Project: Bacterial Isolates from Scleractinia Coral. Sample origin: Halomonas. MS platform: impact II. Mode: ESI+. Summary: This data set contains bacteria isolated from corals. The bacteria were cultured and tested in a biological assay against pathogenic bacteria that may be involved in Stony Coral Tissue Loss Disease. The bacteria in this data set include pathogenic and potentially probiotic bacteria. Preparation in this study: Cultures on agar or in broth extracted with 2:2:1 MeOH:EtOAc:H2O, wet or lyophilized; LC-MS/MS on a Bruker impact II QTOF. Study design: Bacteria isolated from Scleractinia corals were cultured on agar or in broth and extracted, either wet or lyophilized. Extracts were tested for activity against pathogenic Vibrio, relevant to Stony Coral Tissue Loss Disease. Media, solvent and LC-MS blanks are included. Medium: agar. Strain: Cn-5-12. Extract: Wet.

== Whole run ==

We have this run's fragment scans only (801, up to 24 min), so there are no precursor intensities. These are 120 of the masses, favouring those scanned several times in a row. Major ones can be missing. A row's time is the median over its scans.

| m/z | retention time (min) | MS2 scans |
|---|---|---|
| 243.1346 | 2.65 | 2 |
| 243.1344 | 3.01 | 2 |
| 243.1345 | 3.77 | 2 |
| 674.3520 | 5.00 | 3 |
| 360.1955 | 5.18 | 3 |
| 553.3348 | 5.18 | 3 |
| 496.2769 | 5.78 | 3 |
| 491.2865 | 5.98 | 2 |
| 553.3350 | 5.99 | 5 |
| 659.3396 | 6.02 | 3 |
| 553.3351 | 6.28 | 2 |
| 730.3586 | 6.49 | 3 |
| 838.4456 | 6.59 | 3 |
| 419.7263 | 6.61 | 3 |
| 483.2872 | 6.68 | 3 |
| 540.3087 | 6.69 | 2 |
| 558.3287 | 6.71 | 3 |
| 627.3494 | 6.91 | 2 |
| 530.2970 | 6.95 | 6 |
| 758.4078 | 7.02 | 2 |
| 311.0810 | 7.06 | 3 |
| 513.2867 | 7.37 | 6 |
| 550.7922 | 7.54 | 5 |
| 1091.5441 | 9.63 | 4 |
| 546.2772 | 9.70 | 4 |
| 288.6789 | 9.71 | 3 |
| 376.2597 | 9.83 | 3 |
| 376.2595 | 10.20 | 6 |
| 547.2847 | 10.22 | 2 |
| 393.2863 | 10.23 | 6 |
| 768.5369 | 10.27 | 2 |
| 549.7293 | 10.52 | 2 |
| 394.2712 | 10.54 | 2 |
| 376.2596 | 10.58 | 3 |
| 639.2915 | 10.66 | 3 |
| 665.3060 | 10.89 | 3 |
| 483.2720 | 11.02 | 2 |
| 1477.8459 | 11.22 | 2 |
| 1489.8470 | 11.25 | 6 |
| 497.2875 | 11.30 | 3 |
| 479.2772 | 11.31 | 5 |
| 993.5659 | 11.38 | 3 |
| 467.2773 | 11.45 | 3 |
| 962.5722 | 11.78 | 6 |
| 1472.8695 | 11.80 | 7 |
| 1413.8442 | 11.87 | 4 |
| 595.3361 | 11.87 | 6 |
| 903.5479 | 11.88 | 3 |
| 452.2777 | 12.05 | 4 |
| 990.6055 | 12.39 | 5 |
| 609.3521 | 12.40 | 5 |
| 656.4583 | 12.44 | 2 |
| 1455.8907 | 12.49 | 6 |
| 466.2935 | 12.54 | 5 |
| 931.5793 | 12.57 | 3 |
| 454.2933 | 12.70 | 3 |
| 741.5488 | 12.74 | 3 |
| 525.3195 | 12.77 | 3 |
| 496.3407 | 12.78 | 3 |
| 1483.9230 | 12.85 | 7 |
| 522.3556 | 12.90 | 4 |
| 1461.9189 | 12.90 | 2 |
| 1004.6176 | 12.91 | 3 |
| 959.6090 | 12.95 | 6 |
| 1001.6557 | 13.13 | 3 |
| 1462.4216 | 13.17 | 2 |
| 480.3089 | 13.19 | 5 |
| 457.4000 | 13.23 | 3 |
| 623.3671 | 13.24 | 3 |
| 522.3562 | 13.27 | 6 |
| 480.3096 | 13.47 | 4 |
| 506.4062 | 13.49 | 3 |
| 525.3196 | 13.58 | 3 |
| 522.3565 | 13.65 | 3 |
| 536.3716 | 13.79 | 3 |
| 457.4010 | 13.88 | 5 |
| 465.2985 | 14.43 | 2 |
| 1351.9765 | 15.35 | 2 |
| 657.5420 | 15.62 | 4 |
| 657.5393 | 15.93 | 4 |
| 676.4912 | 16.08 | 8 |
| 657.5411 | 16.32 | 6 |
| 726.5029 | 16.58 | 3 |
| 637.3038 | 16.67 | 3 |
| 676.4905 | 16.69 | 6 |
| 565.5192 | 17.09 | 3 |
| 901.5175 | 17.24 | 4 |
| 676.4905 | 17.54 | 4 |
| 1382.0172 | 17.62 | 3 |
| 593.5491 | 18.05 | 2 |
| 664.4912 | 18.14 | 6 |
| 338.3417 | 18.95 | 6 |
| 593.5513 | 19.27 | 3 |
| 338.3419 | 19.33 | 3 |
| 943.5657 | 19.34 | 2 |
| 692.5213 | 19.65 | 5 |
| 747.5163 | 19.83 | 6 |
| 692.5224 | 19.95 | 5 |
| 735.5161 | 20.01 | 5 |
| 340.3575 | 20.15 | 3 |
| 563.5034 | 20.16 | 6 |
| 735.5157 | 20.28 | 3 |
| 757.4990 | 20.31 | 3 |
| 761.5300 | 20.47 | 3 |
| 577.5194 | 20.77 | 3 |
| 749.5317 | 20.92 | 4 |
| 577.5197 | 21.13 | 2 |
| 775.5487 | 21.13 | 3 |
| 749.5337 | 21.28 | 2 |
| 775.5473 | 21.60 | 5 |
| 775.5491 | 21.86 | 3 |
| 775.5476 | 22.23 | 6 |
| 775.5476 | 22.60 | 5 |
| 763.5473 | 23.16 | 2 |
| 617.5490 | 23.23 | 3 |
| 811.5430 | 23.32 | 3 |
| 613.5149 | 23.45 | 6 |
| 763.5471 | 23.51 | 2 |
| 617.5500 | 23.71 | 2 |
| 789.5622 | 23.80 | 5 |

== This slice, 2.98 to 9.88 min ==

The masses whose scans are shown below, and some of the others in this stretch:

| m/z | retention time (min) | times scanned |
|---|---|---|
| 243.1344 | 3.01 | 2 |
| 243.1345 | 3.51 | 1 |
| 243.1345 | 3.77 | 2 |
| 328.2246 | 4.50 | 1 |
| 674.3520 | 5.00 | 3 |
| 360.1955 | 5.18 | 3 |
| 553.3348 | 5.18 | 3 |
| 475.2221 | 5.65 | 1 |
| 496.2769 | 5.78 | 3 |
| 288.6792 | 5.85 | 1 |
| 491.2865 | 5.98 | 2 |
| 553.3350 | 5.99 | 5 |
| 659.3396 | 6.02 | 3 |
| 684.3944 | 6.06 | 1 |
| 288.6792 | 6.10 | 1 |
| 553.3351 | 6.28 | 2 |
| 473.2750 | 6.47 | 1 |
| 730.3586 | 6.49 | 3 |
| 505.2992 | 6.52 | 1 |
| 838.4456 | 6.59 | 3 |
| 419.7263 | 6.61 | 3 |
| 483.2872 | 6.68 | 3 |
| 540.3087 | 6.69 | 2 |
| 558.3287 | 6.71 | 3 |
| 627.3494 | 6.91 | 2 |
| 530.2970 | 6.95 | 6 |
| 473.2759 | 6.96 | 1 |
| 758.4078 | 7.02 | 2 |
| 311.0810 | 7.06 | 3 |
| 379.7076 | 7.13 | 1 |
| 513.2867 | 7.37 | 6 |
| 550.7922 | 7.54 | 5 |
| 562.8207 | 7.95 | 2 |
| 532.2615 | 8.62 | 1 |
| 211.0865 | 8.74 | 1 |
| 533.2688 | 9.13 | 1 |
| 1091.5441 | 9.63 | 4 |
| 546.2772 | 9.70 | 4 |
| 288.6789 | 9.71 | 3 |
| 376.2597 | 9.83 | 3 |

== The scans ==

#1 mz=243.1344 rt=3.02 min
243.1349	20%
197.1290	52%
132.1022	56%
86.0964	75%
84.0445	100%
The ion is C11H19N2O4+. Estimated probability 1.00. Likely class: Carboxylic acids and derivatives.
Fragment ions: 84.0445 C4H6NO+; 86.0964 C5H12N+; 132.1022 C6H14NO2+; 197.1290 C10H17N2O2+ loss of CH2O2; 243.1349 precursor

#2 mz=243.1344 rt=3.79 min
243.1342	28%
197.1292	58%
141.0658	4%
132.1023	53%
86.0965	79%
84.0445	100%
The ion is C11H19N2O4+. Estimated probability 1.00. Likely class: Carboxylic acids and derivatives.
Fragment ions: 84.0445 C4H6NO+; 86.0965 C5H12N+; 132.1023 C6H14NO2+; 197.1292 C10H17N2O2+ loss of CH2O2; 243.1342 precursor

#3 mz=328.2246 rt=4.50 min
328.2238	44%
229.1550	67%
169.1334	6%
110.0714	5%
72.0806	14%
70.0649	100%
Tentatively Diprotin B, CC(C)CC(NC(=O)C1CCCN1C(=O)C(N)C(C)C)C(=O)O or a related isomer (C16H29N3O4, [M+H]+). Estimated probability 0.52. Likely class: Carboxylic acids and derivatives.
Fragment ions: 70.0649 C4H8N+; 72.0806 C4H10N+; 110.0714 C5H8N3+; 169.1334 C9H17N2O+; 229.1550 C11H21N2O3+ loss of C5H9NO; 328.2238 precursor
Ranked candidates for C16H29N3O4 [M+H]+: Diprotin B, CC(C)CC(NC(=O)C1CCCN1C(=O)C(N)C(C)C)C(=O)O (0.30); CCC(C)C(NC(=O)C1CCCN1C(=O)C(N)C(C)C)C(=O)O (0.11); something else (0.59)

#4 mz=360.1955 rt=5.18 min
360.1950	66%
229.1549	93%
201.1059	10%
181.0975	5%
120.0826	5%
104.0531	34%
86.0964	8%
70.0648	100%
Ion C16H30N3O4S+, likely [M+H]+ of C16H29N3O4S; structure open. Estimated probability 0.89. Likely class: Carboxylic acids and derivatives.
Fragment ions: 70.0648 C4H8N+; 86.0964 C5H12N+; 104.0531 C4H10NS+; 181.0975 C9H13N2O2+; 201.1059 C9H17N2OS+; 229.1549 C11H21N2O3+; 360.1950 precursor
Ranked candidates for C16H29N3O4S [M+H]+: Met-Pro-Leu, CSCCC(N)C(=O)N1CCCC1C(=O)NC(CC(C)C)C(=O)O (0.20); Met-Pro-Ile, CCC(C)C(NC(=O)C1CCCN1C(=O)C(N)CCSC)C(=O)O (0.17); something else (0.63)

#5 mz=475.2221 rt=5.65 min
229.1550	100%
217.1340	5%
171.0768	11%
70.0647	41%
The ion is C20H35N4O7S+. Estimated probability 1.00.
Fragment ions: 70.0647 C4H8N+; 171.0768 C7H11N2O3+; 217.1340 C13H17N2O+; 229.1550 C11H21N2O3+

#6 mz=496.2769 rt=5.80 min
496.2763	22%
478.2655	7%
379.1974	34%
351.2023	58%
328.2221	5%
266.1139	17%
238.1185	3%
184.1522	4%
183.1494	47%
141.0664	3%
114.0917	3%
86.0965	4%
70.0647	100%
Ion C23H38N5O7+, likely [M+H]+ of C23H37N5O7; structure open. Estimated probability 0.93. Likely class: Polypeptides.
Fragment ions: 70.0647 C4H8N+; 183.1494 C10H19N2O+; 266.1139 C12H16N3O4+; 351.2023 C17H27N4O4+; 379.1974 C18H27N4O5+; 478.2655 C23H36N5O6+ loss of H2O; 496.2763 precursor
Ranked candidates for C23H37N5O7 [M+H]+: CCC(C)C(NC(=O)C1CCCN1C(=O)CNC(=O)C1CCC(=O)N1)C(=O)NC(C(=O)O)C(C)C (in silico) (0.08); CC(C)CC(NC(=O)C1CCCN1C(=O)CNC(=O)C1CCC(=O)N1)C(=O)NC(C(=O)O)C(C)C (in silico) (0.06); something else (0.86)

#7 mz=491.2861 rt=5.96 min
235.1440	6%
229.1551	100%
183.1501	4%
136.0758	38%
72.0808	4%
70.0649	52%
Best ion formula, uncertain: C25H39N4O6+. Estimated probability 0.89.
Fragment ions: 70.0649 C4H8N+; 136.0758 C8H10NO+; 229.1551 C11H21N2O3+; 235.1440 C13H19N2O2+

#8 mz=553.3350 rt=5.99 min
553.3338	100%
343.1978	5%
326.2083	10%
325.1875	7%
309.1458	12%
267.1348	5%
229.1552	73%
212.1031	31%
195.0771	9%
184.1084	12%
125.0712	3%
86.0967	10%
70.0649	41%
Ion C26H45N6O7+, likely [M+H]+ of C26H44N6O7; structure open. Estimated probability 0.95.
Fragment ions: 70.0649 C4H8N+; 86.0967 C5H12N+; 184.1084 C8H14N3O2+; 195.0771 C9H11N2O3+; 212.1031 C9H14N3O3+; 229.1552 C11H21N2O3+; 309.1458 C15H21N2O5+; 325.1875 C15H25N4O4+; 326.2083 C16H28N3O4+; 343.1978 C15H27N4O5+; 553.3338 precursor

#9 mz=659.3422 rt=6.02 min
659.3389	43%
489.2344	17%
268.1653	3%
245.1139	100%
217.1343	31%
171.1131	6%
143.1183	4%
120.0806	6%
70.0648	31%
[M+H]+ of C32H46N6O9; probably CC(NC(=O)C(N)C(C)C)C(=O)N1CCCC1C(=O)NC(Cc1ccccc1)C(=O)N1CCCC1C(=O)NC(CCC(=O)O)C(=O)O or a near isomer. Estimated probability 0.73.
Fragment ions: 70.0648 C4H8N+; 120.0806 C8H10N+; 171.1131 C8H15N2O2+; 217.1343 C13H17N2O+; 489.2344 C24H33N4O7+; 659.3389 precursor

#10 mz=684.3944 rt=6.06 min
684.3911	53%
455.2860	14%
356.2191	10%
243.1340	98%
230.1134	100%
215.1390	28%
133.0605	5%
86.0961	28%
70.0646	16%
Ion C31H54N7O10+, likely [M+H]+ of C31H53N7O10; structure open. Estimated probability 0.97. Likely class: Carboxylic acids and derivatives.
Fragment ions: 70.0646 C4H8N+; 86.0961 C5H12N+; 133.0605 C4H9N2O3+; 215.1390 C10H19N2O3+; 230.1134 C9H16N3O4+; 243.1340 C11H19N2O4+; 684.3911 precursor

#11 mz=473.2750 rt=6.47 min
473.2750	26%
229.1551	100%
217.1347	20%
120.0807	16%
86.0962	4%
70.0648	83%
The ion is C25H37N4O5+. Estimated probability 0.94. Likely class: Polypeptides.
Fragment ions: 70.0648 C4H8N+; 86.0962 C5H12N+; 120.0807 C8H10N+; 217.1347 C13H17N2O+; 229.1551 C11H21N2O3+; 473.2750 precursor

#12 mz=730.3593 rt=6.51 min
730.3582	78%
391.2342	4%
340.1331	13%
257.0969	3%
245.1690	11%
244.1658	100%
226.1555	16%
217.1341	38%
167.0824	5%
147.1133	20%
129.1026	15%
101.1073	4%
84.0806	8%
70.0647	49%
Ion C35H52N7O8S+, likely [M+H]+ of C35H51N7O8S; structure open. Estimated probability 0.99.
Fragment ions: 70.0647 C4H8N+; 84.0806 C5H10N+; 129.1026 C6H13N2O+; 147.1133 C6H15N2O2+; 167.0824 C8H11N2O2+; 217.1341 C13H17N2O+; 226.1555 C11H20N3O2+; 244.1658 C11H22N3O3+; 730.3582 precursor

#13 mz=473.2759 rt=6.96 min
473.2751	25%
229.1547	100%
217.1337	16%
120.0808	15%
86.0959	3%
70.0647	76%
The ion is C25H37N4O5+. Estimated probability 0.94. Likely class: Polypeptides.
Fragment ions: 70.0647 C4H8N+; 120.0808 C8H10N+; 217.1337 C13H17N2O+; 229.1547 C11H21N2O3+; 473.2751 precursor

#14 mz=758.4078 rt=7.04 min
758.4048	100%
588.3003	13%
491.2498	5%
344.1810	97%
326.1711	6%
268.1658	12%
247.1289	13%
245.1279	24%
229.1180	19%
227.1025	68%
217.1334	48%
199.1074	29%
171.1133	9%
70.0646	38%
Ion C37H56N7O10+, likely [M+H]+ of C37H55N7O10; structure open. Estimated probability 0.98. Likely class: Carboxylic acids and derivatives.
Fragment ions: 70.0646 C4H8N+; 171.1133 C8H15N2O2+; 199.1074 C9H15N2O3+; 217.1334 C13H17N2O+; 227.1025 C10H15N2O4+; 229.1180 C10H17N2O4+; 245.1279 C14H17N2O2+; 247.1289 C10H19N2O5+; 268.1658 C13H22N3O3+; 326.1711 C15H24N3O5+; 344.1810 C15H26N3O6+; 491.2498 C24H35N4O7+; 588.3003 C24H42N7O10+; 758.4048 precursor
Ranked candidates for C37H55N7O10 [M+H]+: CC(NC(=O)C(N)C(C)C)C(=O)N1CCCC1C(=O)NC(Cc1ccccc1)C(=O)N1CCCC1C(=O)NC(CCC(=O)O)C(=O)NC(C(=O)O)C(C)C (in silico) (0.19); something else (0.81)

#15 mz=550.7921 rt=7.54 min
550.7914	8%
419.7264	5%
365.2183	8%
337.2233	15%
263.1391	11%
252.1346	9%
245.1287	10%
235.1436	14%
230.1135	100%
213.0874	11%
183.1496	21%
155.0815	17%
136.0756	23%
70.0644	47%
By mass alone: 155.0815 C7H11N2O2+, 136.0756 C8H10NO+. Formula: undetermined. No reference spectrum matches.

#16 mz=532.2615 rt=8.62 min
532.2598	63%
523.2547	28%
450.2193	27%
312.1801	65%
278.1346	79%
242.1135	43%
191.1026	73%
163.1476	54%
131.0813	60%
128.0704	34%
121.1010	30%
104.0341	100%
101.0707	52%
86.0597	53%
By mass alone: 131.0813 C5H11N2O2+, 128.0704 C6H10NO2+, 121.1010 C9H13+, 104.0341 C3H6NO3+, 101.0707 C4H9N2O+, 86.0597 C4H8NO+. Candidate ion formulas, none certain: C22H38N5O10+ 0.28. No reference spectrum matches.

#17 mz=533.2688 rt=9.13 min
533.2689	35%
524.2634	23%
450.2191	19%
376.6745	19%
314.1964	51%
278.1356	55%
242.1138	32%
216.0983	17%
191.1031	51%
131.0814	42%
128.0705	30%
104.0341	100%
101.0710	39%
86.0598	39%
By mass alone: 131.0814 C5H11N2O2+, 128.0705 C6H10NO2+, 104.0341 C3H6NO3+, 101.0710 C4H9N2O+, 86.0598 C4H8NO+. Formula: undetermined. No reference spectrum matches.

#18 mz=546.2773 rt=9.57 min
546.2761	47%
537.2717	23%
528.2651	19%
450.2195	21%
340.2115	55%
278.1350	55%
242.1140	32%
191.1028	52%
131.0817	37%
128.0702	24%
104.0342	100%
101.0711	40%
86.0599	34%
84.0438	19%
By mass alone: 131.0817 C5H11N2O2+, 128.0702 C6H10NO2+, 104.0342 C3H6NO3+, 101.0711 C4H9N2O+, 86.0599 C4H8NO+. Candidate ion formulas, none certain: C23H40N5O10+ 0.30. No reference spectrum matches.

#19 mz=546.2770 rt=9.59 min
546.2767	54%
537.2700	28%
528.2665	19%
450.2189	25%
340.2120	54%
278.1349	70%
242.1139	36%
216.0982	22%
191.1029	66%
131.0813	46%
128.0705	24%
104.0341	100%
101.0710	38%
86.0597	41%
Precursor loses H2O to 528.2665. By mass alone: 131.0813 C5H11N2O2+, 128.0705 C6H10NO2+, 104.0341 C3H6NO3+, 101.0710 C4H9N2O+, 86.0597 C4H8NO+. Candidate ion formulas, none certain: C23H40N5O10+ 0.17. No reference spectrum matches.

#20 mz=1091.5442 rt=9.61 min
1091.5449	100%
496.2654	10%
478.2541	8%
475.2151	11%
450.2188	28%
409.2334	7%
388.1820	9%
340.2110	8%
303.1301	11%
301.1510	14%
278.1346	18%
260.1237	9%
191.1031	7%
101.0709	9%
Ion C46H79N10O20+, likely [M+H]+ of C46H78N10O20; structure open. Estimated probability 0.77. Likely class: Carboxylic acids and derivatives.
Fragment ions: 101.0709 C4H9N2O+; 191.1031 C7H15N2O4+; 260.1237 C10H18N3O5+; 278.1346 C10H20N3O6+; 301.1510 C12H21N4O5+; 303.1301 C11H19N4O6+; 409.2334 C21H33N2O6+; 1091.5449 precursor
Ranked candidates for C46H78N10O20 [M+H]+: Aquachelin C, CCCCCCC=CCCCCCC(=O)NC(C(=O)NC(CO)C(=O)NC(CO)C(=O)NC(CCC(N)=O)C(=O)NC(CCCN(O)C(C)=O)C(=O)NC(CO)C(=O)NC(CCCN(O)C(C)=O)C(=O)O)C(O)C(=O)O (0.36); something else (0.64)

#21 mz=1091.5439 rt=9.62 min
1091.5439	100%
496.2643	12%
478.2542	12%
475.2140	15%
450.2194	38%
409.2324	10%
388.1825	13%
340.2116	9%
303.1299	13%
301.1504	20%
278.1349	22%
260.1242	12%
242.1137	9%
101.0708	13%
Ion C46H79N10O20+, likely [M+H]+ of C46H78N10O20; structure open. Estimated probability 0.77. Likely class: Carboxylic acids and derivatives.
Fragment ions: 101.0708 C4H9N2O+; 242.1137 C10H16N3O4+; 260.1242 C10H18N3O5+; 278.1349 C10H20N3O6+; 340.2116 C18H30NO5+; 1091.5439 precursor
Ranked candidates for C46H78N10O20 [M+H]+: Aquachelin C, CCCCCCC=CCCCCCC(=O)NC(C(=O)NC(CO)C(=O)NC(CO)C(=O)NC(CCC(N)=O)C(=O)NC(CCCN(O)C(C)=O)C(=O)NC(CO)C(=O)NC(CCCN(O)C(C)=O)C(=O)O)C(O)C(=O)O (0.36); something else (0.64)

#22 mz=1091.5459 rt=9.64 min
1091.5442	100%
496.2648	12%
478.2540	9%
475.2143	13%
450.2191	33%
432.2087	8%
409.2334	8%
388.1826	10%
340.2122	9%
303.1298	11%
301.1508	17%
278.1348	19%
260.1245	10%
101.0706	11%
Ion C46H79N10O20+, likely [M+H]+ of C46H78N10O20; structure open. Estimated probability 0.77. Likely class: Carboxylic acids and derivatives.
Fragment ions: 101.0706 C4H9N2O+; 260.1245 C10H18N3O5+; 278.1348 C10H20N3O6+; 301.1508 C12H21N4O5+; 340.2122 C18H30NO5+; 409.2334 C21H33N2O6+; 1091.5442 precursor
Ranked candidates for C46H78N10O20 [M+H]+: Aquachelin C, CCCCCCC=CCCCCCC(=O)NC(C(=O)NC(CO)C(=O)NC(CO)C(=O)NC(CCC(N)=O)C(=O)NC(CCCN(O)C(C)=O)C(=O)NC(CO)C(=O)NC(CCCN(O)C(C)=O)C(=O)O)C(O)C(=O)O (0.36); something else (0.64)

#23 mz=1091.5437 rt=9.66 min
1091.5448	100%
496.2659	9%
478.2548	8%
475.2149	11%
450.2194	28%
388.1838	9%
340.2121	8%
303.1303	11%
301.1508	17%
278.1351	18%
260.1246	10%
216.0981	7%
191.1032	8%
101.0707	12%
Ion C46H79N10O20+, likely [M+H]+ of C46H78N10O20; structure open. Estimated probability 0.77. Likely class: Carboxylic acids and derivatives.
Fragment ions: 101.0707 C4H9N2O+; 216.0981 C8H14N3O4+; 260.1246 C10H18N3O5+; 278.1351 C10H20N3O6+; 301.1508 C12H21N4O5+; 303.1303 C11H19N4O6+; 340.2121 C18H30NO5+; 1091.5448 precursor
Ranked candidates for C46H78N10O20 [M+H]+: Aquachelin C, CCCCCCC=CCCCCCC(=O)NC(C(=O)NC(CO)C(=O)NC(CO)C(=O)NC(CCC(N)=O)C(=O)NC(CCCN(O)C(C)=O)C(=O)NC(CO)C(=O)NC(CCCN(O)C(C)=O)C(=O)O)C(O)C(=O)O (0.36); something else (0.64)

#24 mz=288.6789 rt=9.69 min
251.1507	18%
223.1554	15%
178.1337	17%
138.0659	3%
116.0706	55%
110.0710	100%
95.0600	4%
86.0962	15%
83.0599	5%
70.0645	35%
By mass alone: 86.0962 C5H12N+. Formula: undetermined. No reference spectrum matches.

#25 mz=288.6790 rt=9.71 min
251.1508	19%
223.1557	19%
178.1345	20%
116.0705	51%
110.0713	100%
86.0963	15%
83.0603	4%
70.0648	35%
By mass alone: 86.0963 C5H12N+, 70.0648 C4H8N+. Formula: undetermined. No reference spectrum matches.

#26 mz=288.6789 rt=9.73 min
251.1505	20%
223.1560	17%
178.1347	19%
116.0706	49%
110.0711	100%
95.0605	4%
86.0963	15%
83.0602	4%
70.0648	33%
By mass alone: 86.0963 C5H12N+, 70.0648 C4H8N+. Formula: undetermined. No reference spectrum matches.

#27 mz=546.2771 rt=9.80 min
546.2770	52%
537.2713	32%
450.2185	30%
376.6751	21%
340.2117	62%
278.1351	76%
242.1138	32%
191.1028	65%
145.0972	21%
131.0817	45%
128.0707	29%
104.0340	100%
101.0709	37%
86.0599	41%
By mass alone: 145.0972 C6H13N2O2+, 131.0817 C5H11N2O2+, 128.0707 C6H10NO2+, 104.0340 C3H6NO3+, 101.0709 C4H9N2O+, 86.0599 C4H8NO+. Candidate ion formulas, none certain: C23H40N5O10+ 0.43. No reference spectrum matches.

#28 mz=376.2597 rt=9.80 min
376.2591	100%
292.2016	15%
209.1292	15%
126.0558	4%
[M+H]+ of C21H33N3O3; best candidate, uncertain: CC(C)(C)C(=O)Nc1cc(NC(=O)C(C)(C)C)cc(NC(=O)C(C)(C)C)c1. Estimated probability 0.55.
Fragment ions: 126.0558 C6H8NO2+; 209.1292 C11H17N2O2+; 292.2016 C16H26N3O2+ loss of C5H8O; 376.2591 precursor
Ranked candidates for C21H33N3O3 [M+H]+: CC(C)(C)C(=O)Nc1cc(NC(=O)C(C)(C)C)cc(NC(=O)C(C)(C)C)c1 (0.55); CC(C)CC(=O)Nc1cc(NC(=O)C(C)(C)C)cc(NC(=O)C(C)(C)C)c1 (0.04); something else (0.41)

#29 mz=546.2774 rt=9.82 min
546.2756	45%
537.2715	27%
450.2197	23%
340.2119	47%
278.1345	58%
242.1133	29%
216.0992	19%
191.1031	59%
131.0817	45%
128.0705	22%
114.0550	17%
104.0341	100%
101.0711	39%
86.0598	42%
By mass alone: 131.0817 C5H11N2O2+, 128.0705 C6H10NO2+, 114.0550 C5H8NO2+, 104.0341 C3H6NO3+, 101.0711 C4H9N2O+, 86.0598 C4H8NO+. Candidate ion formulas, none certain: C23H40N5O10+ 0.42. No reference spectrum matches.

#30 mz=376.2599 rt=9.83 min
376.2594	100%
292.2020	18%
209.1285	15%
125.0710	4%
[M+H]+ of C21H33N3O3; best candidate, uncertain: CC(C)(C)C(=O)Nc1cc(NC(=O)C(C)(C)C)cc(NC(=O)C(C)(C)C)c1. Estimated probability 0.55.
Fragment ions: 125.0710 C6H9N2O+; 209.1285 C11H17N2O2+; 292.2020 C16H26N3O2+ loss of C5H8O; 376.2594 precursor
Ranked candidates for C21H33N3O3 [M+H]+: CC(C)(C)C(=O)Nc1cc(NC(=O)C(C)(C)C)cc(NC(=O)C(C)(C)C)c1 (0.55); CC(C)CC(=O)Nc1cc(NC(=O)C(C)(C)C)cc(NC(=O)C(C)(C)C)c1 (0.05); something else (0.40)

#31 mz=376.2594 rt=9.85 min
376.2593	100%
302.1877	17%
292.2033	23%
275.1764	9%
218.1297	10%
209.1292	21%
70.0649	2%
[M+H]+ of C21H33N3O3; best candidate, uncertain: CC(C)(C)C(=O)Nc1cc(NC(=O)C(C)(C)C)cc(NC(=O)C(C)(C)C)c1. Estimated probability 0.68. Likely class: Benzene and substituted derivatives.
Fragment ions: 70.0649 C4H8N+; 209.1292 C11H17N2O2+; 218.1297 C12H16N3O+; 275.1764 C16H23N2O2+; 292.2033 C18H28O3+•; 302.1877 C19H26O3+•; 376.2593 precursor
Ranked candidates for C21H33N3O3 [M+H]+: CC(C)(C)C(=O)Nc1cc(NC(=O)C(C)(C)C)cc(NC(=O)C(C)(C)C)c1 (0.68); something else (0.32)

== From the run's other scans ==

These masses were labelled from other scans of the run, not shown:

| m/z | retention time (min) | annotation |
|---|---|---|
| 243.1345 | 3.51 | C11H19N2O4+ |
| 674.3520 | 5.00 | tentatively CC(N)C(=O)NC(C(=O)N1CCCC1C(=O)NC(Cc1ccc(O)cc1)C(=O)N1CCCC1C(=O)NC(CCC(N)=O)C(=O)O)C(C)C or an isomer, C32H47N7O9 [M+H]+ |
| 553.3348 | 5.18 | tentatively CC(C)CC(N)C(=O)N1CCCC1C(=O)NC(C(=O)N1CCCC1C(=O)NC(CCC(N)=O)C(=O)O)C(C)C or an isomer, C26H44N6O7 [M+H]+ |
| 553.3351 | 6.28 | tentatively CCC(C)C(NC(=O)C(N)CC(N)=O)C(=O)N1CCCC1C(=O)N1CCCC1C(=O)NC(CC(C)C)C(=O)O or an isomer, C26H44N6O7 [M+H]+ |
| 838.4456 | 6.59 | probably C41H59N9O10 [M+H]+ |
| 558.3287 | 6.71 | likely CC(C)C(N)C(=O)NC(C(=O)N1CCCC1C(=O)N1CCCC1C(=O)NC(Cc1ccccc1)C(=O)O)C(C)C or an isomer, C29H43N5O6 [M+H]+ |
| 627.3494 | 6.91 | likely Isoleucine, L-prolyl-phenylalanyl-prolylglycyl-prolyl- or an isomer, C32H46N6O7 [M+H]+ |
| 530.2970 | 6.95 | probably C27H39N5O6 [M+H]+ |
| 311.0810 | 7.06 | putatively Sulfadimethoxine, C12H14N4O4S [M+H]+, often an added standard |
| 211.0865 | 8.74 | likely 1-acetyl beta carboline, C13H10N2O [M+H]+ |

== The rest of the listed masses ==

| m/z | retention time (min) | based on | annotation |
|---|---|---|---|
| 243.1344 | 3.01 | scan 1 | C11H19N2O4+ |
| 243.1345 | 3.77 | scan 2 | C11H19N2O4+ |
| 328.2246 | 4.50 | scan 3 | tentatively Diprotin B or an isomer, C16H29N3O4 [M+H]+ |
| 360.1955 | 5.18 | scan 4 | probably C16H29N3O4S [M+H]+ |
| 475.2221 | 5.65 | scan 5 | C20H35N4O7S+ |
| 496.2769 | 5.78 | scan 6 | probably C23H37N5O7 [M+H]+ |
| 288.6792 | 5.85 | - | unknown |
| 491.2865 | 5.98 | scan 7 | tentatively C25H39N4O6+ |
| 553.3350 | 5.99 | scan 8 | probably C26H44N6O7 [M+H]+ |
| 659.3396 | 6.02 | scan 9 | likely CC(NC(=O)C(N)C(C)C)C(=O)N1CCCC1C(=O)NC(Cc1ccccc1)C(=O)N1CCCC1C(=O)NC(CCC(=O)O)C(=O)O or an isomer, C32H46N6O9 [M+H]+ |
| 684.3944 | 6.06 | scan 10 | probably C31H53N7O10 [M+H]+ |
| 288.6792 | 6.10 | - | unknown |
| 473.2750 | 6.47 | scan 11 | C25H37N4O5+ |
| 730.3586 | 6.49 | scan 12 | probably C35H51N7O8S [M+H]+ |
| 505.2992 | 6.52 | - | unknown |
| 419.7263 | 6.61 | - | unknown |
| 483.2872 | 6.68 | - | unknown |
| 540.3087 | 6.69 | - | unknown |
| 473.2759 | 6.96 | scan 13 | C25H37N4O5+ |
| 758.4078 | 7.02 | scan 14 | probably C37H55N7O10 [M+H]+ |
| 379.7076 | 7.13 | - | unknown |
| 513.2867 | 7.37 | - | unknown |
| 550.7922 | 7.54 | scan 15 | unknown |
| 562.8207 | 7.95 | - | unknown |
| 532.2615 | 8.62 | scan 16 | unknown |
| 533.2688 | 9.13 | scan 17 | unknown |
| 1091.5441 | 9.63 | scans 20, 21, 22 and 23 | probably C46H78N10O20 [M+H]+ |
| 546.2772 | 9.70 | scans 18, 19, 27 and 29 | unknown |
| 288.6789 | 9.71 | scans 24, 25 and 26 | unknown |
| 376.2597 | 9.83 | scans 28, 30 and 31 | tentatively CC(C)(C)C(=O)Nc1cc(NC(=O)C(C)(C)C)cc(NC(=O)C(C)(C)C)c1, C21H33N3O3 [M+H]+, usually a lab contaminant |